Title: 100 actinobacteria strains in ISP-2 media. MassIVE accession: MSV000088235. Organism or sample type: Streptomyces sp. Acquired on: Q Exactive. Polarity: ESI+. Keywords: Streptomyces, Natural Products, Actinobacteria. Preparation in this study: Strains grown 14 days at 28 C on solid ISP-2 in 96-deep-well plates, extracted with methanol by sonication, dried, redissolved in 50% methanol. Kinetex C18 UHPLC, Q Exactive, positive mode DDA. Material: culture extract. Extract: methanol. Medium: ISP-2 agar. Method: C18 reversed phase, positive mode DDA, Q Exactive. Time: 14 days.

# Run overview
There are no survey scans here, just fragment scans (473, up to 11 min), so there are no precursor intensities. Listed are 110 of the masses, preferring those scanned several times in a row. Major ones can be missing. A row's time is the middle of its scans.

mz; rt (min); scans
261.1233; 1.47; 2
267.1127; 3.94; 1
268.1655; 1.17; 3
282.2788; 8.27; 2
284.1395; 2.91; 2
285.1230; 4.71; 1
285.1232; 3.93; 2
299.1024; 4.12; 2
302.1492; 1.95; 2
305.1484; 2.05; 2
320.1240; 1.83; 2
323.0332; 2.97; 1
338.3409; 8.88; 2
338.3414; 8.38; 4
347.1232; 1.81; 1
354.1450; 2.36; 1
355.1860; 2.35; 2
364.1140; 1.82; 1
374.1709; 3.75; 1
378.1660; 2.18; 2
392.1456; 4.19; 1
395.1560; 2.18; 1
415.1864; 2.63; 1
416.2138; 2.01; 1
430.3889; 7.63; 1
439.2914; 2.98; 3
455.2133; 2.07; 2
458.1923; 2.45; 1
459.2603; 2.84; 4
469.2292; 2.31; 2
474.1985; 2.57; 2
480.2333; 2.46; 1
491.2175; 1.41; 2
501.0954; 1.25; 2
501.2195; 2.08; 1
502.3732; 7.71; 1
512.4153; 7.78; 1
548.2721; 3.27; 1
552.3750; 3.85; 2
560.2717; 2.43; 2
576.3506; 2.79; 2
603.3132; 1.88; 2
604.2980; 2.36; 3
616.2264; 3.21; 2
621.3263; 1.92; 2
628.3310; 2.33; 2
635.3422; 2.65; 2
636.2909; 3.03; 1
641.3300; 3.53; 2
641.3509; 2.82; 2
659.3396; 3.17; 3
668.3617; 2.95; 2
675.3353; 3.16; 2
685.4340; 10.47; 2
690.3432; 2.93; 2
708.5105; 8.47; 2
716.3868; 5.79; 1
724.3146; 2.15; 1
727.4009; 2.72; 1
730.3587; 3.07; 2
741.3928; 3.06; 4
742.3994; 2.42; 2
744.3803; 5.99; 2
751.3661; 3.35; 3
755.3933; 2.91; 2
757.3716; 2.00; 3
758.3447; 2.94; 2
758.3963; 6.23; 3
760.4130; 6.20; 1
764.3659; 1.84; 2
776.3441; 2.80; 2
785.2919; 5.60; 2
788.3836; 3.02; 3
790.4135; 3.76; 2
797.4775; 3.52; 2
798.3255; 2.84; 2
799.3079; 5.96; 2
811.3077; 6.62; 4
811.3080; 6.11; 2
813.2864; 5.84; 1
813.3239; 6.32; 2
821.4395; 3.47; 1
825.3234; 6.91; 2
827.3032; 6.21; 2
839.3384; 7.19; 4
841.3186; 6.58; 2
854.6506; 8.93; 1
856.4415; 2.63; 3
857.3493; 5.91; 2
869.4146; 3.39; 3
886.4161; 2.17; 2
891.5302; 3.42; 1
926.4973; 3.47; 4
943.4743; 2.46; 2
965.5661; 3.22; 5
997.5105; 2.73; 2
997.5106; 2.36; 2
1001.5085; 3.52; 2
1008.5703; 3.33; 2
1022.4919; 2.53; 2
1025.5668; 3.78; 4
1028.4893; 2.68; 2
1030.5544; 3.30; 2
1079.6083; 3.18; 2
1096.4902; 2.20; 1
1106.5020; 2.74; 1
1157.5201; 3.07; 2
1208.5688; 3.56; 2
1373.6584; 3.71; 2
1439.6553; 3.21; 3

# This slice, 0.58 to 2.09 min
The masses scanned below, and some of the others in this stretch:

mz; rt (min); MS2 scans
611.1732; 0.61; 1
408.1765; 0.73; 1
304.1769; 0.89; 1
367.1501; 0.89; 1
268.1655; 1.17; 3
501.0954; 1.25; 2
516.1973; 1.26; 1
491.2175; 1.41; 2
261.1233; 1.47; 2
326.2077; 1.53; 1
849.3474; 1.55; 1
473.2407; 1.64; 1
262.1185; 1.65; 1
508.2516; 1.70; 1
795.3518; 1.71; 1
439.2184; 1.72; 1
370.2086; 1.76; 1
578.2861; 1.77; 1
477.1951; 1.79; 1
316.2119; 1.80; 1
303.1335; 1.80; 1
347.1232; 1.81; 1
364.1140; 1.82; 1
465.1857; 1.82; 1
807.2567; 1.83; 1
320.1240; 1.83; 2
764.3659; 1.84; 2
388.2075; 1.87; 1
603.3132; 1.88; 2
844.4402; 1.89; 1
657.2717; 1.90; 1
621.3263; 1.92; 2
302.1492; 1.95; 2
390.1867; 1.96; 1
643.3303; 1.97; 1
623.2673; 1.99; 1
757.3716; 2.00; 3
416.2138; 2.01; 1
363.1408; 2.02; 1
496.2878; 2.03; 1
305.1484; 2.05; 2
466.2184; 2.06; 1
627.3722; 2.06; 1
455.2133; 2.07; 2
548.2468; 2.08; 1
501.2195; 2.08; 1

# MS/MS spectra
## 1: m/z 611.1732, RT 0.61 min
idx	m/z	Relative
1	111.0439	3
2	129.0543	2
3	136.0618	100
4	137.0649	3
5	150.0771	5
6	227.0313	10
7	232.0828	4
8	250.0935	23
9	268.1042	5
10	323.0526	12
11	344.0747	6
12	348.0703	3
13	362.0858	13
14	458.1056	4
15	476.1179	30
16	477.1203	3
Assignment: Tentatively COCC1OC(n2cnc3c(N)ncnc32)C(OP(=O)(O)OCC2OC(n3cnc4c(N)ncnc43)C(O)C2O)C1O or a related isomer (C21H27N10O10P, [M+H]+). Confidence 0.52. Likely class: Purine nucleotides.
Peaks: 136.0618 C5H6N5+; 150.0771 C6H8N5+

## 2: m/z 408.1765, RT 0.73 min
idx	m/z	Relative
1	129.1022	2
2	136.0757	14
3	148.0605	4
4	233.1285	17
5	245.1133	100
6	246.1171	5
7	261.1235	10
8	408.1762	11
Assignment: [M+H]+ of C19H25N3O7; probably Tyr-Pro-Glu, NC(Cc1ccc(O)cc1)C(=O)N1CCCC1C(=O)NC(CCC(=O)O)C(=O)O or a near isomer. Confidence 0.77. Likely class: Polypeptides.
Peaks: 136.0757 C8H10NO+; 233.1285 C13H17N2O2+; 245.1133 C10H17N2O5+; 261.1235 C14H17N2O3+; 408.1762 C19H26N3O7+ (precursor)

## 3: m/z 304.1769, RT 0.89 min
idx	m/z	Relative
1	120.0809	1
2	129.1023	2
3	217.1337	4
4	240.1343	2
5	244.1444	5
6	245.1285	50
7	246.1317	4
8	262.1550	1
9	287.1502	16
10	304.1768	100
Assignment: Tentatively N=C(N)NCCCC1NC(=O)C(Cc2ccccc2)NC1=O or a related isomer (C15H21N5O2, [M+H]+). Confidence 0.64. Likely class: Carboxylic acids and derivatives.
Peaks: 129.1023 C6H13N2O+; 217.1337 C13H17N2O+ loss of C2H5N3O; 244.1444 C14H18N3O+ loss of CH4N2O; 245.1285 C14H17N2O2+ loss of CH5N3; 287.1502 C15H19N4O2+ loss of NH3; 304.1768 C15H22N5O2+ (precursor)

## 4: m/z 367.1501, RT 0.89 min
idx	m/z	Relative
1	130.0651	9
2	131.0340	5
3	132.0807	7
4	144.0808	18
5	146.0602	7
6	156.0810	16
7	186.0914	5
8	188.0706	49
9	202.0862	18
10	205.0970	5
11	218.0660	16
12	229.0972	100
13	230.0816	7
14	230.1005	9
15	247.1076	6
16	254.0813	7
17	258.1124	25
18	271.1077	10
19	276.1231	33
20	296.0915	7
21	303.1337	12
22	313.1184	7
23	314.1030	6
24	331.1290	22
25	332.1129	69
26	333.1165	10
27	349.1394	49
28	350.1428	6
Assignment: [M+H]+ of C17H22N2O7; probably 1-beta-D-Glucopyranosyl-L-tryptophan, NC(Cc1cn(C2OC(CO)C(O)C(O)C2O)c2ccccc12)C(=O)O or a near isomer. Confidence 0.84.
Peaks: 130.0651 C9H8N+; 131.0340 C5H7O4+; 132.0807 C9H10N+; 144.0808 C10H10N+; 146.0602 C9H8NO+; 156.0810 C11H10N+; 186.0914 C12H12NO+; 188.0706 C11H10NO2+; 202.0862 C12H12NO2+; 205.0970 C11H13N2O2+; 218.0660 C8H12NO6+; 229.0972 C13H13N2O2+; 230.0816 C13H12NO3+; 247.1076 C13H15N2O3+; 254.0813 C15H12NO3+; 258.1124 C15H16NO3+; 271.1077 C15H15N2O3+; 276.1231 C15H18NO4+ loss of C2H5NO3; 296.0915 C17H14NO4+; 303.1337 C16H19N2O4+ loss of CH2O2 + H2O; 313.1184 C17H17N2O4+ loss of 3 H2O; 314.1030 C17H16NO5+ loss of 2 H2O + NH3; 331.1290 C17H19N2O5+ loss of 2 H2O; 332.1129 C17H18NO6+ loss of H2O + NH3; 349.1394 C17H21N2O6+ loss of H2O

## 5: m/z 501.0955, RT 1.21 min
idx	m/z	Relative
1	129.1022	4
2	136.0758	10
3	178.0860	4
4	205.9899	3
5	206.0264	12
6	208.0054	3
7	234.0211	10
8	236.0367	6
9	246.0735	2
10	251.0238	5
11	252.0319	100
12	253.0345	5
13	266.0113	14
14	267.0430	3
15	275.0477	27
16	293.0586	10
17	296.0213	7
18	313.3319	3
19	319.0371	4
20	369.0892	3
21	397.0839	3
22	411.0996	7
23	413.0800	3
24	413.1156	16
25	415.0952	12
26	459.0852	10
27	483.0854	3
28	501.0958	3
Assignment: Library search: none. Candidate ion formulas, none certain: C23H21N2O9S+ 0.24. Precursor loses C2H2O to 459.0852, C3H2O3 to 415.0952. Fragments with one fitting formula: 136.0758 C8H10NO+.

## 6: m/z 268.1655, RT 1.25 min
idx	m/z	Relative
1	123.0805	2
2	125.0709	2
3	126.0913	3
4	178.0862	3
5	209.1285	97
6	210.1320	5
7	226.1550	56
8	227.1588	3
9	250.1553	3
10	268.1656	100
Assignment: Likely formula C13H21N3O3 ([M+H]+, ion C13H22N3O3+). Confidence 0.94. Likely class: Carboxylic acids and derivatives.
Peaks: 209.1285 C11H17N2O2+ loss of C2H5NO; 226.1550 C11H20N3O2+ loss of C2H2O; 268.1656 C13H22N3O3+ (precursor)
Chance of each structure for C13H21N3O3 [M+H]+: CC(=O)NCCCCC1NC(=O)C2CCCN2C1=O (in silico), p=21%; something else, p=79%

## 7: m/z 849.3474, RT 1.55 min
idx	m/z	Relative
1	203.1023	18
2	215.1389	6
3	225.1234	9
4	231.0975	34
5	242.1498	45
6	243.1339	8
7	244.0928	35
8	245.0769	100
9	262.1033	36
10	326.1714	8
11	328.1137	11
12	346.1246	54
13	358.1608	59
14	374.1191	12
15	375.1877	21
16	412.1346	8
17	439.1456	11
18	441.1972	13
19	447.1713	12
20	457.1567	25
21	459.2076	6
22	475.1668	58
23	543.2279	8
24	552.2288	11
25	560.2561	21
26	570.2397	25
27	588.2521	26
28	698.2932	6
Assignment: Ion formula probably C33H53N8O18+. Confidence 0.61.
Peaks: 203.1023 C8H15N2O4+; 215.1389 C10H19N2O3+; 225.1234 C11H17N2O3+; 231.0975 C9H15N2O5+; 242.1498 C11H20N3O3+; 243.1339 C11H19N2O4+; 244.0928 C9H14N3O5+

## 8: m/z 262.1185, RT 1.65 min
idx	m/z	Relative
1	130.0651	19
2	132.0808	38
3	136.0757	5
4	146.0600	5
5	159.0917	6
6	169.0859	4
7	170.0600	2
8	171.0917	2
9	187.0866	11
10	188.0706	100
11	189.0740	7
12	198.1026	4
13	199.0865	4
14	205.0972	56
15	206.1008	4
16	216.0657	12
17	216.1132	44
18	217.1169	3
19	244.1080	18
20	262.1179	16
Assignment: Tentatively Glycyl-tryptophan, NCC(=O)NC(Cc1c[nH]c2ccccc12)C(=O)O or a related isomer (C13H15N3O3, [M+H]+). Confidence 0.67. Likely class: Carboxylic acids and derivatives.
Peaks: 130.0651 C9H8N+; 132.0808 C9H10N+; 136.0757 C8H10NO+; 146.0600 C9H8NO+; 159.0917 C10H11N2+; 187.0866 C11H11N2O+ loss of C2H5NO2; 188.0706 C11H10NO2+ loss of C2H6N2O; 199.0865 C12H11N2O+ loss of CH5NO2; 205.0972 C11H13N2O2+ loss of C2H3NO; 216.0657 C12H10NO3+ loss of CH6N2; 216.1132 C12H14N3O+ loss of CH2O2; 244.1080 C13H14N3O2+ loss of H2O; 262.1179 C13H16N3O3+ (precursor)

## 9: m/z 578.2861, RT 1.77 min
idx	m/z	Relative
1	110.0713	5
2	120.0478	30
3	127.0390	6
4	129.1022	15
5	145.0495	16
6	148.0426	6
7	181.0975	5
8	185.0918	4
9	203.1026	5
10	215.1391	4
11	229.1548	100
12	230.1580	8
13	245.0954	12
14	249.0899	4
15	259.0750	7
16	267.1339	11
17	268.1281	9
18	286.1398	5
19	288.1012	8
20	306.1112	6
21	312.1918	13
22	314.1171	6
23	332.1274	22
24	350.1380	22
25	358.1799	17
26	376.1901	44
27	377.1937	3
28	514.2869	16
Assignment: Ion formula probably C24H44N5O9S+. Confidence 0.59.
Peaks: 110.0713 C5H8N3+; 120.0478 C4H10NOS+; 127.0390 C6H7O3+; 129.1022 C6H13N2O+; 145.0495 C6H9O4+; 148.0426 C5H10NO2S+; 181.0975 C9H13N2O2+; 185.0918 C8H13N2O3+; 203.1026 C8H15N2O4+; 215.1391 C10H19N2O3+; 229.1548 C11H21N2O3+; 267.1339 C13H19N2O4+; 286.1398 C12H20N3O5+; 312.1918 C15H26N3O4+; 332.1274 C13H22N3O5S+; 350.1380 C13H24N3O6S+; 358.1799 C16H28N3O4S+; 376.1901 C16H30N3O5S+; 514.2869 C23H40N5O8+ loss of CH4OS

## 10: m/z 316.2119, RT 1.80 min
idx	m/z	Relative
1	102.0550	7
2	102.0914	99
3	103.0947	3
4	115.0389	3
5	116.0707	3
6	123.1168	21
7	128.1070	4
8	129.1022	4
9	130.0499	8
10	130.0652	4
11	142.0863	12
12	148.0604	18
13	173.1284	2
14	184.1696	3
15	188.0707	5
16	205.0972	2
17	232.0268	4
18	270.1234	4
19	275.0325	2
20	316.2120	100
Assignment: Ion formula probably C16H30NO5+. Confidence 0.84.
Peaks: 102.0550 C4H8NO2+; 102.0914 C5H12NO+; 123.1168 C9H15+; 130.0499 C5H8NO3+; 130.0652 C9H8N+; 142.0863 C7H12NO2+; 148.0604 C5H10NO4+; 316.2120 C16H30NO5+ (precursor)
Chance of each structure for C16H29NO5 [M+H]+: CC1(C)CC(OC(=O)CCCC(=O)O)CC(C)(C)N1CCO (in silico), p=12%; something else, p=88%

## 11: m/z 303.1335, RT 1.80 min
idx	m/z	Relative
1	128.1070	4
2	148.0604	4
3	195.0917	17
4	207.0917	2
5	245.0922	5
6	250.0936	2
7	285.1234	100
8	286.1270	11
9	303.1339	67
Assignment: The ion is C16H19N2O4+. Confidence 0.99.
Peaks: 128.1070 C7H14NO+; 148.0604 C5H10NO4+; 195.0917 C13H11N2+; 245.0922 C13H13N2O3+ loss of C3H6O; 285.1234 C16H17N2O3+ loss of H2O; 303.1339 C16H19N2O4+ (precursor)

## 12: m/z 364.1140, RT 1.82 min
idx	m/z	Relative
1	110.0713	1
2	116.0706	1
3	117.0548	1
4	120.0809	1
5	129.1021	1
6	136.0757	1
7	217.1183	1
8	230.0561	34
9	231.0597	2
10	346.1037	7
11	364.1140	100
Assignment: [M+H]+ of C16H17N3O7, probably 7,8-Didemethyl-8-hydroxy-5-deazariboflavin, O=c1nc2n(CC(O)C(O)C(O)CO)c3cc(O)ccc3cc-2c(=O)[nH]1. Confidence 0.80.
Peaks: 230.0561 C11H8N3O3+ (*n1c2nc(=O)[nH]c(=O)c-2cc2ccc(O)cc21); 346.1037 C16H16N3O6+ loss of H2O; 364.1140 C16H18N3O7+ (precursor)
Chance of each structure for C16H17N3O7 [M+H]+: 7,8-Didemethyl-8-hydroxy-5-deazariboflavin, O=c1nc2n(CC(O)C(O)C(O)CO)c3cc(O)ccc3cc-2c(=O)[nH]1, p=80%; something else, p=20%

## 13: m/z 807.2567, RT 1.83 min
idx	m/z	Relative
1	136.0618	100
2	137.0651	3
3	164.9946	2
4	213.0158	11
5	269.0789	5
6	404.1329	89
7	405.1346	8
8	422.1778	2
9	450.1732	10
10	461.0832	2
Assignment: Ion formula probably C28H45N10O14P2+. Confidence 0.85. Likely class: Purine nucleotides.
Peaks: 136.0618 C5H6N5+; 213.0158 C5H10O7P+

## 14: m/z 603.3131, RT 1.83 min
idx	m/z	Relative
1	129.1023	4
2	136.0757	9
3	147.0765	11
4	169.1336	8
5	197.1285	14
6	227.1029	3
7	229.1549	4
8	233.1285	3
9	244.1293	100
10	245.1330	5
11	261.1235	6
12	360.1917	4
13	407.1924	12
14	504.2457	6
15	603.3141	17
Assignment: [M+H]+ of C29H42N6O8; probably CC(C)C(N)C(=O)N1CCCC1C(=O)NC(Cc1ccc(O)cc1)C(=O)N1CCCC1C(=O)NC(CCC(N)=O)C(=O)O or a near isomer. Confidence 0.77. Likely class: Polypeptides.
Peaks: 136.0757 C8H10NO+; 147.0765 C5H11N2O3+; 169.1336 C9H17N2O+; 197.1285 C10H17N2O2+; 229.1549 C11H21N2O3+; 244.1293 C10H18N3O4+; 261.1235 C14H17N2O3+; 407.1924 C19H27N4O6+; 504.2457 C24H34N5O7+ loss of C5H9NO; 603.3141 C29H43N6O8+ (precursor)

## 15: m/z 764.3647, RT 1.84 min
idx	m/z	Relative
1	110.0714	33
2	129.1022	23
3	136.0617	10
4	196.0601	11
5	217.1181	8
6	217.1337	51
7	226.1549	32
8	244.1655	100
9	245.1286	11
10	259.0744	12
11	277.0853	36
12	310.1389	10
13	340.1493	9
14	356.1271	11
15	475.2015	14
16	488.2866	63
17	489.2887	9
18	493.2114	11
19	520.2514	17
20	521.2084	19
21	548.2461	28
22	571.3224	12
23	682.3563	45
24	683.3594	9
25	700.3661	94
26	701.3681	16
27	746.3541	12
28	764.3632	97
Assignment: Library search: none. Formula: undetermined. Precursor loses H2O to 746.3541.

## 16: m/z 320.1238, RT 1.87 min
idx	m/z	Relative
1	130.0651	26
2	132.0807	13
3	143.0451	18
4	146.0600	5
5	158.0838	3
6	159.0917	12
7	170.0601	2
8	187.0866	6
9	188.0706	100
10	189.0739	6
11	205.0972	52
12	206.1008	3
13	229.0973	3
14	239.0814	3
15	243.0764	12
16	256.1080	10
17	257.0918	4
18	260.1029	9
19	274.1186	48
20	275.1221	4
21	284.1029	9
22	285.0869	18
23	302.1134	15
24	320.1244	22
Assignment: Tentatively aspartyltryptophan, NC(CC(=O)O)C(=O)NC(Cc1c[nH]c2ccccc12)C(=O)O or a related isomer (C15H17N3O5, [M+H]+). Confidence 0.56. Likely class: Carboxylic acids and derivatives.
Peaks: 130.0651 C9H8N+; 132.0807 C9H10N+; 143.0451 C5H7N2O3+; 146.0600 C9H8NO+; 159.0917 C10H11N2+; 187.0866 C11H11N2O+; 188.0706 C11H10NO2+; 205.0972 C11H13N2O2+; 243.0764 C13H11N2O3+ loss of C2H7NO2; 256.1080 C14H14N3O2+ loss of CH2O2 + H2O; 260.1029 C13H14N3O3+ loss of C2H4O2; 274.1186 C14H16N3O3+ loss of CH2O2; 284.1029 C15H14N3O3+ loss of 2 H2O; 285.0869 C15H13N2O4+ loss of H2O + NH3; 302.1134 C15H16N3O4+ loss of H2O; 320.1244 C15H18N3O5+ (precursor)

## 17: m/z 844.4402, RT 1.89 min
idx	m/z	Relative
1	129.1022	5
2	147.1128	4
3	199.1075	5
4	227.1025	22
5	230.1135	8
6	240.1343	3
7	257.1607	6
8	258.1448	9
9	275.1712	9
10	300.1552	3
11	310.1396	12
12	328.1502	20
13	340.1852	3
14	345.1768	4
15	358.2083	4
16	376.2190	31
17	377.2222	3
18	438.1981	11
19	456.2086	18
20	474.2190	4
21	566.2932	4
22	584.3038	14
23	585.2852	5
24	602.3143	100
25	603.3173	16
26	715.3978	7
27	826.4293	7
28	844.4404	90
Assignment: Ion formula probably C36H62N9O14+. Confidence 0.68.
Peaks: 129.1022 C6H13N2O+; 199.1075 C9H15N2O3+; 227.1025 C10H15N2O4+; 230.1135 C9H16N3O4+; 257.1607 C11H21N4O3+; 275.1712 C11H23N4O4+; 715.3978 C31H55N8O11+; 826.4293 C36H60N9O13+ loss of H2O; 844.4404 C36H62N9O14+ (precursor)

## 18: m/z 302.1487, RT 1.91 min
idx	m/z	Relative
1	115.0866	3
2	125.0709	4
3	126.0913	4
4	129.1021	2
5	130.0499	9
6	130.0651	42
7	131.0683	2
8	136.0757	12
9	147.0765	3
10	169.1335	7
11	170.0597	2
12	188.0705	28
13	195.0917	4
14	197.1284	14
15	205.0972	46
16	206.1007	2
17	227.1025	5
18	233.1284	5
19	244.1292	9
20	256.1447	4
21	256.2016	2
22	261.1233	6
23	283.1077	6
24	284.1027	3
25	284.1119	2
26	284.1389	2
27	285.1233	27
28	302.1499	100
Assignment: Tentatively prolyltryptophan, O=C(O)C(Cc1c[nH]c2ccccc12)NC(=O)C1CCCN1 or a related isomer (C16H19N3O3, [M+H]+). Confidence 0.56. Likely class: Carboxylic acids and derivatives.
Peaks: 115.0866 C5H11N2O+; 125.0709 C6H9N2O+; 126.0913 C7H12NO+; 129.1021 C6H13N2O+; 130.0499 C5H8NO3+; 130.0651 C9H8N+; 136.0757 C8H10NO+; 147.0765 C5H11N2O3+; 170.0597 C11H8NO+; 188.0705 C11H10NO2+; 195.0917 C13H11N2+; 197.1284 C10H17N2O2+; 205.0972 C11H13N2O2+ loss of C5H7NO; 233.1284 C13H17N2O2+ loss of C3H3NO; 256.1447 C15H18N3O+ loss of CH2O2; 261.1233 C14H17N2O3+ loss of C2H3N; 285.1233 C16H17N2O3+ loss of NH3; 302.1499 C16H20N3O3+ (precursor)

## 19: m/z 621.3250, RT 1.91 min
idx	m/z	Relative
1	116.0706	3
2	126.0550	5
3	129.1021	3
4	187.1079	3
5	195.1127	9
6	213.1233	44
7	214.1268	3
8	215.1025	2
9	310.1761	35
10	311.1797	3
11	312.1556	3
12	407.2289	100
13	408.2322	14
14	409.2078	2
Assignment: Ion formula probably C29H45N6O9+. Another ion of the same compound would help confirm this. Confidence 0.58.
Peaks: 126.0550 C6H8NO2+; 195.1127 C10H15N2O2+; 213.1233 C10H17N2O3+; 310.1761 C15H24N3O4+

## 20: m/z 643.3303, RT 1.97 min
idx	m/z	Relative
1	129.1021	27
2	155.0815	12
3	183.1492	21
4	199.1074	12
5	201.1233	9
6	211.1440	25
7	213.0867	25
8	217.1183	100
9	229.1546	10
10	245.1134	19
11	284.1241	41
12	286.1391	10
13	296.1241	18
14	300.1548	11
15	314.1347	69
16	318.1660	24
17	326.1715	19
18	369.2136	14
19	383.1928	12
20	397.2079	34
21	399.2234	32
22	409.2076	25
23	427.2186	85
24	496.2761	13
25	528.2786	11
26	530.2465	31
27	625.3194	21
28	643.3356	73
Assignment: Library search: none. Formula: undetermined. Precursor loses H2O to 625.3194.

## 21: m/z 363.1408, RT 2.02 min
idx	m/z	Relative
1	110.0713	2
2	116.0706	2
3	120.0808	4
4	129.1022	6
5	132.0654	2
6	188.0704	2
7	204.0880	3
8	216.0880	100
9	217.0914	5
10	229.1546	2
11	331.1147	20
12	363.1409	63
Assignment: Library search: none. Formula: undetermined. Precursor loses CH4O to 331.1147.

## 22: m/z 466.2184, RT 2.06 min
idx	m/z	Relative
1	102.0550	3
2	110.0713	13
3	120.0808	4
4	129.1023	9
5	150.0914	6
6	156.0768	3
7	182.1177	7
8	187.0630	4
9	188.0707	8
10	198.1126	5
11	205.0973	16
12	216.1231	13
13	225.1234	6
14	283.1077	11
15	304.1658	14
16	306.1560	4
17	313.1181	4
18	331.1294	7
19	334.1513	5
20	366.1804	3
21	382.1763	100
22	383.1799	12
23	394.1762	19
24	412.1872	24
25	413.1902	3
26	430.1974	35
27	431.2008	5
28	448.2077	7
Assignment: Likely formula C22H31N3O8 ([M+H]+, ion C22H32N3O8+). Confidence 0.80.
Peaks: 110.0713 C5H8N3+; 120.0808 C8H10N+; 129.1023 C6H13N2O+; 150.0914 C9H12NO+; 182.1177 C10H16NO2+; 188.0707 C11H10NO2+; 198.1126 C10H16NO3+; 205.0973 C11H13N2O2+; 216.1231 C10H18NO4+; 225.1234 C11H17N2O3+; 304.1658 C16H22N3O3+; 331.1294 C17H19N2O5+; 334.1513 C14H24NO8+; 382.1763 C21H24N3O4+; 394.1762 C22H24N3O4+; 412.1872 C22H26N3O5+ loss of 3 H2O; 430.1974 C22H28N3O6+ loss of 2 H2O; 448.2077 C22H30N3O7+ loss of H2O

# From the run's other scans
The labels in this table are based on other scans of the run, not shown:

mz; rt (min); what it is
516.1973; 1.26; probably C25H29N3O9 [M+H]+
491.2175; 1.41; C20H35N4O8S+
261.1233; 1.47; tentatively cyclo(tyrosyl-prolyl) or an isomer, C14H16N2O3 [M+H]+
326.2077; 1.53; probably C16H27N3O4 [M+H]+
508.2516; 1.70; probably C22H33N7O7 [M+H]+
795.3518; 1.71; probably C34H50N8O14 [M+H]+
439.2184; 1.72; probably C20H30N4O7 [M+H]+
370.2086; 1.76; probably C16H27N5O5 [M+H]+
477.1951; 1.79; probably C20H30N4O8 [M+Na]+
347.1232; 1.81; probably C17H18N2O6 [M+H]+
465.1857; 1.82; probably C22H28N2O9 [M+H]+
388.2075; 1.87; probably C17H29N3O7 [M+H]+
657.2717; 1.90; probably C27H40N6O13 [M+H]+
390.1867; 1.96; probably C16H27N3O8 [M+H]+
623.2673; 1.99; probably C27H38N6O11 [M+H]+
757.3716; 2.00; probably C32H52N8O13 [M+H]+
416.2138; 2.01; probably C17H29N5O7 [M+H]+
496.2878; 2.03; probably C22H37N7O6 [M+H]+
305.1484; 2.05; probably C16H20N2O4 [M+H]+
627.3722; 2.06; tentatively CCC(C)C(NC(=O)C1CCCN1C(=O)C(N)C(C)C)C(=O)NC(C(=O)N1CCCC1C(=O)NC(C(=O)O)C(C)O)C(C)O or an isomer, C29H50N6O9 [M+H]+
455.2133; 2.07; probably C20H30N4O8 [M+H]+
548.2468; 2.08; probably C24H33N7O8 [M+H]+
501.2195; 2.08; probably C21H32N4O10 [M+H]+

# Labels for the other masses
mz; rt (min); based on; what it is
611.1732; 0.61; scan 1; tentatively COCC1OC(n2cnc3c(N)ncnc32)C(OP(=O)(O)OCC2OC(n3cnc4c(N)ncnc43)C(O)C2O)C1O or an isomer, C21H27N10O10P [M+H]+
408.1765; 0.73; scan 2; likely Tyr-Pro-Glu or an isomer, C19H25N3O7 [M+H]+
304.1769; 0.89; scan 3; tentatively N=C(N)NCCCC1NC(=O)C(Cc2ccccc2)NC1=O or an isomer, C15H21N5O2 [M+H]+
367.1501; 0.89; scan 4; likely 1-beta-D-Glucopyranosyl-L-tryptophan or an isomer, C17H22N2O7 [M+H]+
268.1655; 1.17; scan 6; probably C13H21N3O3 [M+H]+
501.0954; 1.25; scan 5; unknown
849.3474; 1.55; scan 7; tentatively C33H53N8O18+
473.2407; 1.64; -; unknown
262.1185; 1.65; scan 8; tentatively Glycyl-tryptophan or an isomer, C13H15N3O3 [M+H]+
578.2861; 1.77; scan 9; tentatively C24H44N5O9S+
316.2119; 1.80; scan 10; tentatively C16H30NO5+
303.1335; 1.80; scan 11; C16H19N2O4+
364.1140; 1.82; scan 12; likely 7,8-Didemethyl-8-hydroxy-5-deazariboflavin, C16H17N3O7 [M+H]+
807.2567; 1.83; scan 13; tentatively C28H45N10O14P2+
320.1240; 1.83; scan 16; tentatively aspartyltryptophan or an isomer, C15H17N3O5 [M+H]+
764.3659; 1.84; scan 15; unknown
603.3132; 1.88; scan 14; likely CC(C)C(N)C(=O)N1CCCC1C(=O)NC(Cc1ccc(O)cc1)C(=O)N1CCCC1C(=O)NC(CCC(N)=O)C(=O)O or an isomer, C29H42N6O8 [M+H]+
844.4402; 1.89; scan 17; tentatively C36H62N9O14+
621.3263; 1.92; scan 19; tentatively C29H45N6O9+
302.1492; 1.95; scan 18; tentatively prolyltryptophan or an isomer, C16H19N3O3 [M+H]+
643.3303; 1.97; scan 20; unknown
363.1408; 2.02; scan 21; unknown
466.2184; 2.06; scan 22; probably C22H31N3O8 [M+H]+